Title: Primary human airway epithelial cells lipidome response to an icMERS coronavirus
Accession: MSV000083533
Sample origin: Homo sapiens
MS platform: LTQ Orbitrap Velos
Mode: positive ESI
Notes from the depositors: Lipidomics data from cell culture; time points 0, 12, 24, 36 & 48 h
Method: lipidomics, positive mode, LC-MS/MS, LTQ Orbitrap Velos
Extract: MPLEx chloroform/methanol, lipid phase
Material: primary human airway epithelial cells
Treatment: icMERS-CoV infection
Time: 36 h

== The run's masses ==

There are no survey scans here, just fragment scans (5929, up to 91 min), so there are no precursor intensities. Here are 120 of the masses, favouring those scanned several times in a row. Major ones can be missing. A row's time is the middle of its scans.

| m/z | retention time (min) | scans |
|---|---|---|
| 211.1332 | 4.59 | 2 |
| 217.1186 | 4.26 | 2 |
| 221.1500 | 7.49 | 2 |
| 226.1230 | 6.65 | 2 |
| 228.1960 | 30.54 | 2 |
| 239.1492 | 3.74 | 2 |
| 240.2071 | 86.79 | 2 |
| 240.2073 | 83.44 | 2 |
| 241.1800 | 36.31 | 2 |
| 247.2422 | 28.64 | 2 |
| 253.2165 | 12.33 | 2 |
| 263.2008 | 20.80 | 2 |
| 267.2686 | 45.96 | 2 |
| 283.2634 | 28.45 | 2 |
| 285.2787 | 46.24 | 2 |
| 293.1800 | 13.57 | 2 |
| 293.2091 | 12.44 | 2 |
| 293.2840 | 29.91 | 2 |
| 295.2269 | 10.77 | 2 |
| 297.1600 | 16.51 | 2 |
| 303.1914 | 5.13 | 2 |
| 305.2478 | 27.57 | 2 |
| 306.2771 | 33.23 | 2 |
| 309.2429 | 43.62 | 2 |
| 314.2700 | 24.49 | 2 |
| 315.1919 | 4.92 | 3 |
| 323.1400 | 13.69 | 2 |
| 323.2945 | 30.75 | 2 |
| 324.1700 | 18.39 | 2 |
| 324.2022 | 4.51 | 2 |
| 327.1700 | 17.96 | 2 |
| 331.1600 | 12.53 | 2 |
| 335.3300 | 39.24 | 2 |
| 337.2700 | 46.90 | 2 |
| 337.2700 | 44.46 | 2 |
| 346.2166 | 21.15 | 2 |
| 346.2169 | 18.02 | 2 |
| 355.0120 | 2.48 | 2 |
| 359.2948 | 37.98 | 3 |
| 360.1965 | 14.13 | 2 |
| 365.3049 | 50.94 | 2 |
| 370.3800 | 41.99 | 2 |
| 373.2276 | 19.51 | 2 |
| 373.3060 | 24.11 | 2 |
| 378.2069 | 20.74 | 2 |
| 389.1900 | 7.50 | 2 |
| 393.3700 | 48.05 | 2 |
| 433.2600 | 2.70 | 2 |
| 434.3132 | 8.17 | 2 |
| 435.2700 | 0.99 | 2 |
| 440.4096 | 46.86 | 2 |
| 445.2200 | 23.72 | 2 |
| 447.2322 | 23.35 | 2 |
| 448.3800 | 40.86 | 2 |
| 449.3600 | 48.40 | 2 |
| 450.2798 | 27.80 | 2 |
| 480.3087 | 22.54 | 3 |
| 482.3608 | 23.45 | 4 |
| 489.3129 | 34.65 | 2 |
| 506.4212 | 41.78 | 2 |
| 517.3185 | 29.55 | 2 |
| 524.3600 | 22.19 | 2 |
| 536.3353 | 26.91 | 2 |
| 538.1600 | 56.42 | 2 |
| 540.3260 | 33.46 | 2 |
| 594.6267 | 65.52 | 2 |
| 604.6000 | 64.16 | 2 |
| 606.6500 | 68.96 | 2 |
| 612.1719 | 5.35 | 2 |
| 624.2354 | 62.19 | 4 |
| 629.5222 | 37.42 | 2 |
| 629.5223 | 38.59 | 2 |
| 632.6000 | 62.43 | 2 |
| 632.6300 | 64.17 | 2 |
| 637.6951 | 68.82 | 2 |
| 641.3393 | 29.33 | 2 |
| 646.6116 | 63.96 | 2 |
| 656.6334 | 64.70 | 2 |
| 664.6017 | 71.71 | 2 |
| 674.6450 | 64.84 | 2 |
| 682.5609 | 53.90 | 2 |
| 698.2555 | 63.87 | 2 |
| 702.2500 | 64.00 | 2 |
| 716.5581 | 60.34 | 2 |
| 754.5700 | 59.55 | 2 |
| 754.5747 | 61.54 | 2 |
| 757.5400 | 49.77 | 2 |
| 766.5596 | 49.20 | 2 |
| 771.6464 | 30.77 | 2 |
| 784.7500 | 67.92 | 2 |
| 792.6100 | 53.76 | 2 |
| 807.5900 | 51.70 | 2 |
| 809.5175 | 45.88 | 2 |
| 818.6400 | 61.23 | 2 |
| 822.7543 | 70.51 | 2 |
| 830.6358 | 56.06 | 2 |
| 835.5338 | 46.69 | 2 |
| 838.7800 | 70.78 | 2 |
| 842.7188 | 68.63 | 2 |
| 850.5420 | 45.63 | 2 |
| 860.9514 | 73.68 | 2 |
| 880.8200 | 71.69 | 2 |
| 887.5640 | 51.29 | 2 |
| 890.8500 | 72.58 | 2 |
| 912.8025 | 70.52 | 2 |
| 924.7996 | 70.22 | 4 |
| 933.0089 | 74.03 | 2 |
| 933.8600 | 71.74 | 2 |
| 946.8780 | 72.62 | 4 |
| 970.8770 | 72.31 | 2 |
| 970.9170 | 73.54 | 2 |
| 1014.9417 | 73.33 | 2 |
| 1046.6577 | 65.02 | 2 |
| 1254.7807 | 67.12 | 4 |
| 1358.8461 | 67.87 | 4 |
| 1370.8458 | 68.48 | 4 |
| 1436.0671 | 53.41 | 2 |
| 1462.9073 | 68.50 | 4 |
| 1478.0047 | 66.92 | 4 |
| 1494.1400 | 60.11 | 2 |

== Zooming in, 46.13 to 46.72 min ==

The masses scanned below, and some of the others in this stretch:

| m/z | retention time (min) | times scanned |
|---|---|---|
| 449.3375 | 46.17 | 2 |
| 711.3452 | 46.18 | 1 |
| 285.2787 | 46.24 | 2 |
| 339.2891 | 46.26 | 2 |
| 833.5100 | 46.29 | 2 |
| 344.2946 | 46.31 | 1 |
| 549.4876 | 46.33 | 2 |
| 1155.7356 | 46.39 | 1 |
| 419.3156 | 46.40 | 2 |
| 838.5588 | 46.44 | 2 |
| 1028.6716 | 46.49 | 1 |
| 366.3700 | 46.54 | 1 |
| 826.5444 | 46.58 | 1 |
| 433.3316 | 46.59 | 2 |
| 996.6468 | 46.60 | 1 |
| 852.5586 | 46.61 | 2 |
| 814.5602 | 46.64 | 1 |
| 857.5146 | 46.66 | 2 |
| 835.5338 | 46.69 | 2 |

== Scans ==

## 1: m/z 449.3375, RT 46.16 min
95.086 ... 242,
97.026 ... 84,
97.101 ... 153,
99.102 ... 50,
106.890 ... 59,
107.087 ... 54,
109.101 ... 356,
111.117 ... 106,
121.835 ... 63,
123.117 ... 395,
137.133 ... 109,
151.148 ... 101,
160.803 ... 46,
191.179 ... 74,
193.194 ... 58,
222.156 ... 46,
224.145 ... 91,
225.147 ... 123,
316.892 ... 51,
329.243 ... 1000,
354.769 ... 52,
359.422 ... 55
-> Tentative composition C26H45N2O4+. Estimated probability 0.70.
Peak formulas, by exact mass:
m/z 95.086 C7H11+
m/z 97.101 C7H13+
m/z 109.101 C8H13+
m/z 111.117 C8H15+
m/z 123.117 C9H15+
m/z 137.133 C10H17+
m/z 151.148 C11H19+
m/z 191.179 C14H23+
m/z 224.145 C16H18N+
m/z 225.147 C13H21O3+
m/z 329.243 C17H33N2O4+ (loss of C9H12)

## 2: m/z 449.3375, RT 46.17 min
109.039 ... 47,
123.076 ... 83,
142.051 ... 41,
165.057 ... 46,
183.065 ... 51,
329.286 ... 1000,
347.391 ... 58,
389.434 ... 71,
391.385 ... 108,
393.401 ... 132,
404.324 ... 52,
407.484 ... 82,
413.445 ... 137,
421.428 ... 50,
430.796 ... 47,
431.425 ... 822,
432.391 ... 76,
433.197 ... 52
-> Tentative composition C26H45N2O4+. This scan alone may not settle the call.

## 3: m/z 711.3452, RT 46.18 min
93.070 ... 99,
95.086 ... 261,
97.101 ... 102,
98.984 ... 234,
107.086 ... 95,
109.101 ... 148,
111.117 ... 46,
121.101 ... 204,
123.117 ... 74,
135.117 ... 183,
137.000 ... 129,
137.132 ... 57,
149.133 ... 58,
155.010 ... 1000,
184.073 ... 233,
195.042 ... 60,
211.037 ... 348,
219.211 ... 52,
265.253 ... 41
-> By mass alone: 149.133 C11H17+, 137.132 C10H17+, 135.117 C10H15+, 123.117 C9H15+, 121.101 C9H13+, 109.101 C8H13+, 107.086 C8H11+, 97.101 C7H13+, 95.086 C7H11+, 93.070 C7H9+.

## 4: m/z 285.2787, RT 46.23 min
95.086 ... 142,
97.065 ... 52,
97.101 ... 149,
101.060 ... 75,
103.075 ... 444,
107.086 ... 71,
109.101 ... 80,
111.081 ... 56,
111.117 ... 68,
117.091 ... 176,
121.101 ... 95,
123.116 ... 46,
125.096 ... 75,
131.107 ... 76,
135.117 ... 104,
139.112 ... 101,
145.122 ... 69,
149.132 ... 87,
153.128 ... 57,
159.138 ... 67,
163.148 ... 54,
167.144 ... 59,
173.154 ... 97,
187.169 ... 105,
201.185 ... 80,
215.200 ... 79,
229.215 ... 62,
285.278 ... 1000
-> Ion C18H37O2+, likely [M+H]+ of C18H36O2; structure open. Estimated probability 0.98. Likely class: Fatty Acyls.
Peak formulas, by exact mass:
m/z 95.086 C7H11+
m/z 97.065 C6H9O+
m/z 97.101 C7H13+ (loss of C11H24O2)
m/z 101.060 C5H9O2+ (loss of C13H28)
m/z 103.075 C5H11O2+ (loss of C13H26)
m/z 107.086 C8H11+
m/z 109.101 C8H13+
m/z 111.081 C7H11O+
m/z 111.117 C8H15+ (loss of C10H22O2)
m/z 117.091 C6H13O2+ (loss of C12H24)
m/z 121.101 C9H13+
m/z 123.116 C9H15+
m/z 125.096 C8H13O+
m/z 131.107 C7H15O2+ (loss of C11H22)
m/z 135.117 C10H15+
m/z 139.112 C9H15O+
m/z 145.122 C8H17O2+ (loss of C10H20)
m/z 149.132 C11H17+
m/z 153.128 C10H17O+
m/z 159.138 C9H19O2+ (loss of C9H18)
m/z 173.154 C10H21O2+ (loss of C8H16)
m/z 187.169 C11H23O2+ (loss of C7H14)
m/z 201.185 C12H25O2+ (loss of C6H12)
m/z 215.200 C13H27O2+ (loss of C5H10)
m/z 229.215 C14H29O2+ (loss of C4H8)
m/z 285.278 C18H37O2+ (precursor)
Structure candidates for C18H36O2 [M+H]+, most likely first:
Methyl heptadecanoate, CCCCCCCCCCCCCCCCC(=O)OC 0.08
stearic acid, CCCCCCCCCCCCCCCCCC(=O)O 0.04
not listed 0.88

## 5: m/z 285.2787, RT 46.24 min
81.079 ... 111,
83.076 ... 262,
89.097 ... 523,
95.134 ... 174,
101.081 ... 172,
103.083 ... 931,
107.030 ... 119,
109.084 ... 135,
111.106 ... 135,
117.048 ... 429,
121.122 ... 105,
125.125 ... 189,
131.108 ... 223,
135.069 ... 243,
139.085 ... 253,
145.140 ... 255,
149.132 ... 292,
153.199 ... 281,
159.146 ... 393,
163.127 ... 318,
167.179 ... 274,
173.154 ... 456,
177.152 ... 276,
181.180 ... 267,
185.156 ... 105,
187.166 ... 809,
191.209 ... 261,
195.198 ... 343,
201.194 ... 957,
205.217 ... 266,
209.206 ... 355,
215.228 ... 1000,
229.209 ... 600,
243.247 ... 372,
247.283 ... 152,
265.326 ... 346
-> Tentative composition C18H37O2+. Some main peaks are unassigned, so the spectrum may be mixed.

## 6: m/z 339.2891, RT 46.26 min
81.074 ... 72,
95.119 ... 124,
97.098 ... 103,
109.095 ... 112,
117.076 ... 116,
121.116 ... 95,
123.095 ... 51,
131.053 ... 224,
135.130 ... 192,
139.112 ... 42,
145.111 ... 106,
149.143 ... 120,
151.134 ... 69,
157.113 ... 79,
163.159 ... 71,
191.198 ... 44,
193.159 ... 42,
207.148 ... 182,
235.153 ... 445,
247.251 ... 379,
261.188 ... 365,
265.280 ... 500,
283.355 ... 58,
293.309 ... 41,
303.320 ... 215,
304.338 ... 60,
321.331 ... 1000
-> Ion formula C21H39O3+; adduct and structure open. This scan alone may not settle the call. Some main peaks are unassigned, so the spectrum may be mixed.

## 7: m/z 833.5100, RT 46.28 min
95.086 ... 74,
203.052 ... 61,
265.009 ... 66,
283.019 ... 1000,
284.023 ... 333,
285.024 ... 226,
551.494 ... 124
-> Tentative composition C41H79NaO13P+. Estimated probability 0.54. Likely class: Glycerophospholipids.
Peak formulas, by exact mass:
m/z 95.086 C7H11+
m/z 203.052 C6H12NaO6+
m/z 265.009 C6H11NaO8P+
m/z 283.019 C6H13NaO9P+

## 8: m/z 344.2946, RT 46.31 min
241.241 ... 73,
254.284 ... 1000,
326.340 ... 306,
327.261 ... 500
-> Tentative composition C23H38NO+.

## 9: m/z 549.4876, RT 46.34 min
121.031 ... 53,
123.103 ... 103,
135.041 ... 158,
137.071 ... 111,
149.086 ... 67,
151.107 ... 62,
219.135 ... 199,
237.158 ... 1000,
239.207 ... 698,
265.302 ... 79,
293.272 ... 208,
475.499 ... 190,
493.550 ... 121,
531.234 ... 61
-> Ion formula C35H65O4+; adduct and structure open. This scan alone may not settle the call.

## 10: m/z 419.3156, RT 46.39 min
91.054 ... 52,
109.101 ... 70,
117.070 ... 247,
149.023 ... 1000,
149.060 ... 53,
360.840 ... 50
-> Ion C26H43O4+, likely [M+H]+ of C26H42O4; structure open. Estimated probability 0.76. Likely class: Benzene and substituted derivatives.
Peak formulas, by exact mass:
m/z 91.054 C7H7+
m/z 109.101 C8H13+
m/z 117.070 C9H9+
m/z 149.023 C8H5O3+
m/z 149.060 C9H9O2+

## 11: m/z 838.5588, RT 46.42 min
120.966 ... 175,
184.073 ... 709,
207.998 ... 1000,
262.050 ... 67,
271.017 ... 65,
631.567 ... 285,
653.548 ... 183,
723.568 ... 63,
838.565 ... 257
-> A weak lead: PS 40:5, C46H80NO10P, [M+H]+. This scan alone may not settle the call. Estimated probability 0.58.
Peak formulas, by exact mass:
m/z 184.073 C5H15NO4P+
m/z 271.017 C14H8O4P+
m/z 631.567 C41H75O4+
m/z 723.568 C43H80O6P+ (loss of C3HNO4)
m/z 838.565 C46H81NO10P+ (precursor)

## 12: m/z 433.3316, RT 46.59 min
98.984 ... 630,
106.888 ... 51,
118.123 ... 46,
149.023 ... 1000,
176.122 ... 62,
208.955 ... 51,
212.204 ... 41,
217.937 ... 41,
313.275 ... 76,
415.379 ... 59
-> Tentative composition C27H45O4+. Estimated probability 0.58.
Peak formulas, by exact mass:
m/z 149.023 C8H5O3+
m/z 313.275 C19H37O3+ (loss of C8H8O)
Structure candidates for C27H44O4 [M+H]+, most likely first:
2-O-decyl 1-O-nonyl benzene-1,2-dicarboxylate, CCCCCCCCCCOC(=O)c1ccccc1C(=O)OCCCCCCCCC 0.16
not listed 0.84

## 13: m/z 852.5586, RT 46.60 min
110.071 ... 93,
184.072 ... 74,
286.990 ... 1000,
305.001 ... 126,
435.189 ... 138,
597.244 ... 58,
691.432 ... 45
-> Ion formula C43H83NO13P+; adduct and structure open. This ion alone may not settle the call.

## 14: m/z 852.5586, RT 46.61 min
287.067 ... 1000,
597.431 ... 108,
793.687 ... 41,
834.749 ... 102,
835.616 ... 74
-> Lipid PI 34:2 (C43H79O13P, [M+NH4]+); chains and positions are not fixed. This ion alone may not settle the call. Estimated probability 0.91.
Peak formulas, by exact mass:
m/z 287.067 C12H16O6P+
m/z 597.431 C34H62O6P+

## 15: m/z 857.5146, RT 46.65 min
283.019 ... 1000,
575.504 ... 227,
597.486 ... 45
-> Elutes with scan 14, and together they fit one molecule, C43H79O13P, as [M+NH4]+ there and [M+Na]+ here. So this ion is probably C43H79NaO13P+.
Peak formulas, by exact mass:
m/z 283.019 C6H13NaO9P+

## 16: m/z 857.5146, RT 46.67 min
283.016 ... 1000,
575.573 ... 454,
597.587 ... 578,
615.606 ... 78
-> Appears at about the same time as scan 14, and together they fit one molecule, C43H79O13P, as [M+NH4]+ there and [M+Na]+ here. Likely the lipid PI 34:2 (C43H79O13P, [M+Na]+). Estimated probability 0.81.
Peak formulas, by exact mass:
m/z 575.573 C37H76NaO2+

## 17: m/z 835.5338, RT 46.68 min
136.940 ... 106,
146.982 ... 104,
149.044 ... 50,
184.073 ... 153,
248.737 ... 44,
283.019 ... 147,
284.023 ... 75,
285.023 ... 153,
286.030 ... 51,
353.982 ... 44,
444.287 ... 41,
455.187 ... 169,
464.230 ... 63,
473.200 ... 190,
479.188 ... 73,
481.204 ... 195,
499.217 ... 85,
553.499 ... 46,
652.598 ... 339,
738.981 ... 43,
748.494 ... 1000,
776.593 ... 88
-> Ion formula C43H80O13P+; adduct and structure open. This ion alone may not settle the call.

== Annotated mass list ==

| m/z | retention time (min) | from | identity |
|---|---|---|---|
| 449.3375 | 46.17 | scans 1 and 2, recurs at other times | tentatively C26H45N2O4+ (perhaps background, or a peak's tail) |
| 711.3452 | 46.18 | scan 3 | no label |
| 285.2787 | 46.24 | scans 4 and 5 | probably C18H36O2 [M+H]+ |
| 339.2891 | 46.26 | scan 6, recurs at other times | probably C21H39O3+ (the spectrum may be mixed) (perhaps background, or a peak's tail) |
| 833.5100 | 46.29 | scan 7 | tentatively C41H79NaO13P+ |
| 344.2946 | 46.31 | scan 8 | tentatively C23H38NO+ |
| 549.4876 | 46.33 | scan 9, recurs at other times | probably C35H65O4+ (perhaps background, or a peak's tail) |
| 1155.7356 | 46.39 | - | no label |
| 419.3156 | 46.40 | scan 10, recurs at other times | probably C26H42O4 [M+H]+ (perhaps background, or a peak's tail) |
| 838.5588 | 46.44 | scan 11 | tentatively PS 40:5, C46H80NO10P [M+H]+ |
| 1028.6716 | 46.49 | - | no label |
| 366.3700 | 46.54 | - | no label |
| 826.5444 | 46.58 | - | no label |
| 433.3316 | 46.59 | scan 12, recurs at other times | tentatively C27H45O4+ (perhaps background, or a peak's tail) |
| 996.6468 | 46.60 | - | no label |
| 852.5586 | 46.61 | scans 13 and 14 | likely PI 34:2, C43H79O13P [M+NH4]+ |
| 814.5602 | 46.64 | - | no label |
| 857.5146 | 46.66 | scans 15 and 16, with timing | probably [M+Na]+ of the molecule that gives 852.5586 (likely PI 34:2) |
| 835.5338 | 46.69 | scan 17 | probably C43H80O13P+ |

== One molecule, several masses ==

- At 46.61 min, 2 masses probably come from one molecule, likely PI 34:2 (C43H79O13P): 852.5586 [M+NH4]+ and 857.5146 [M+Na]+.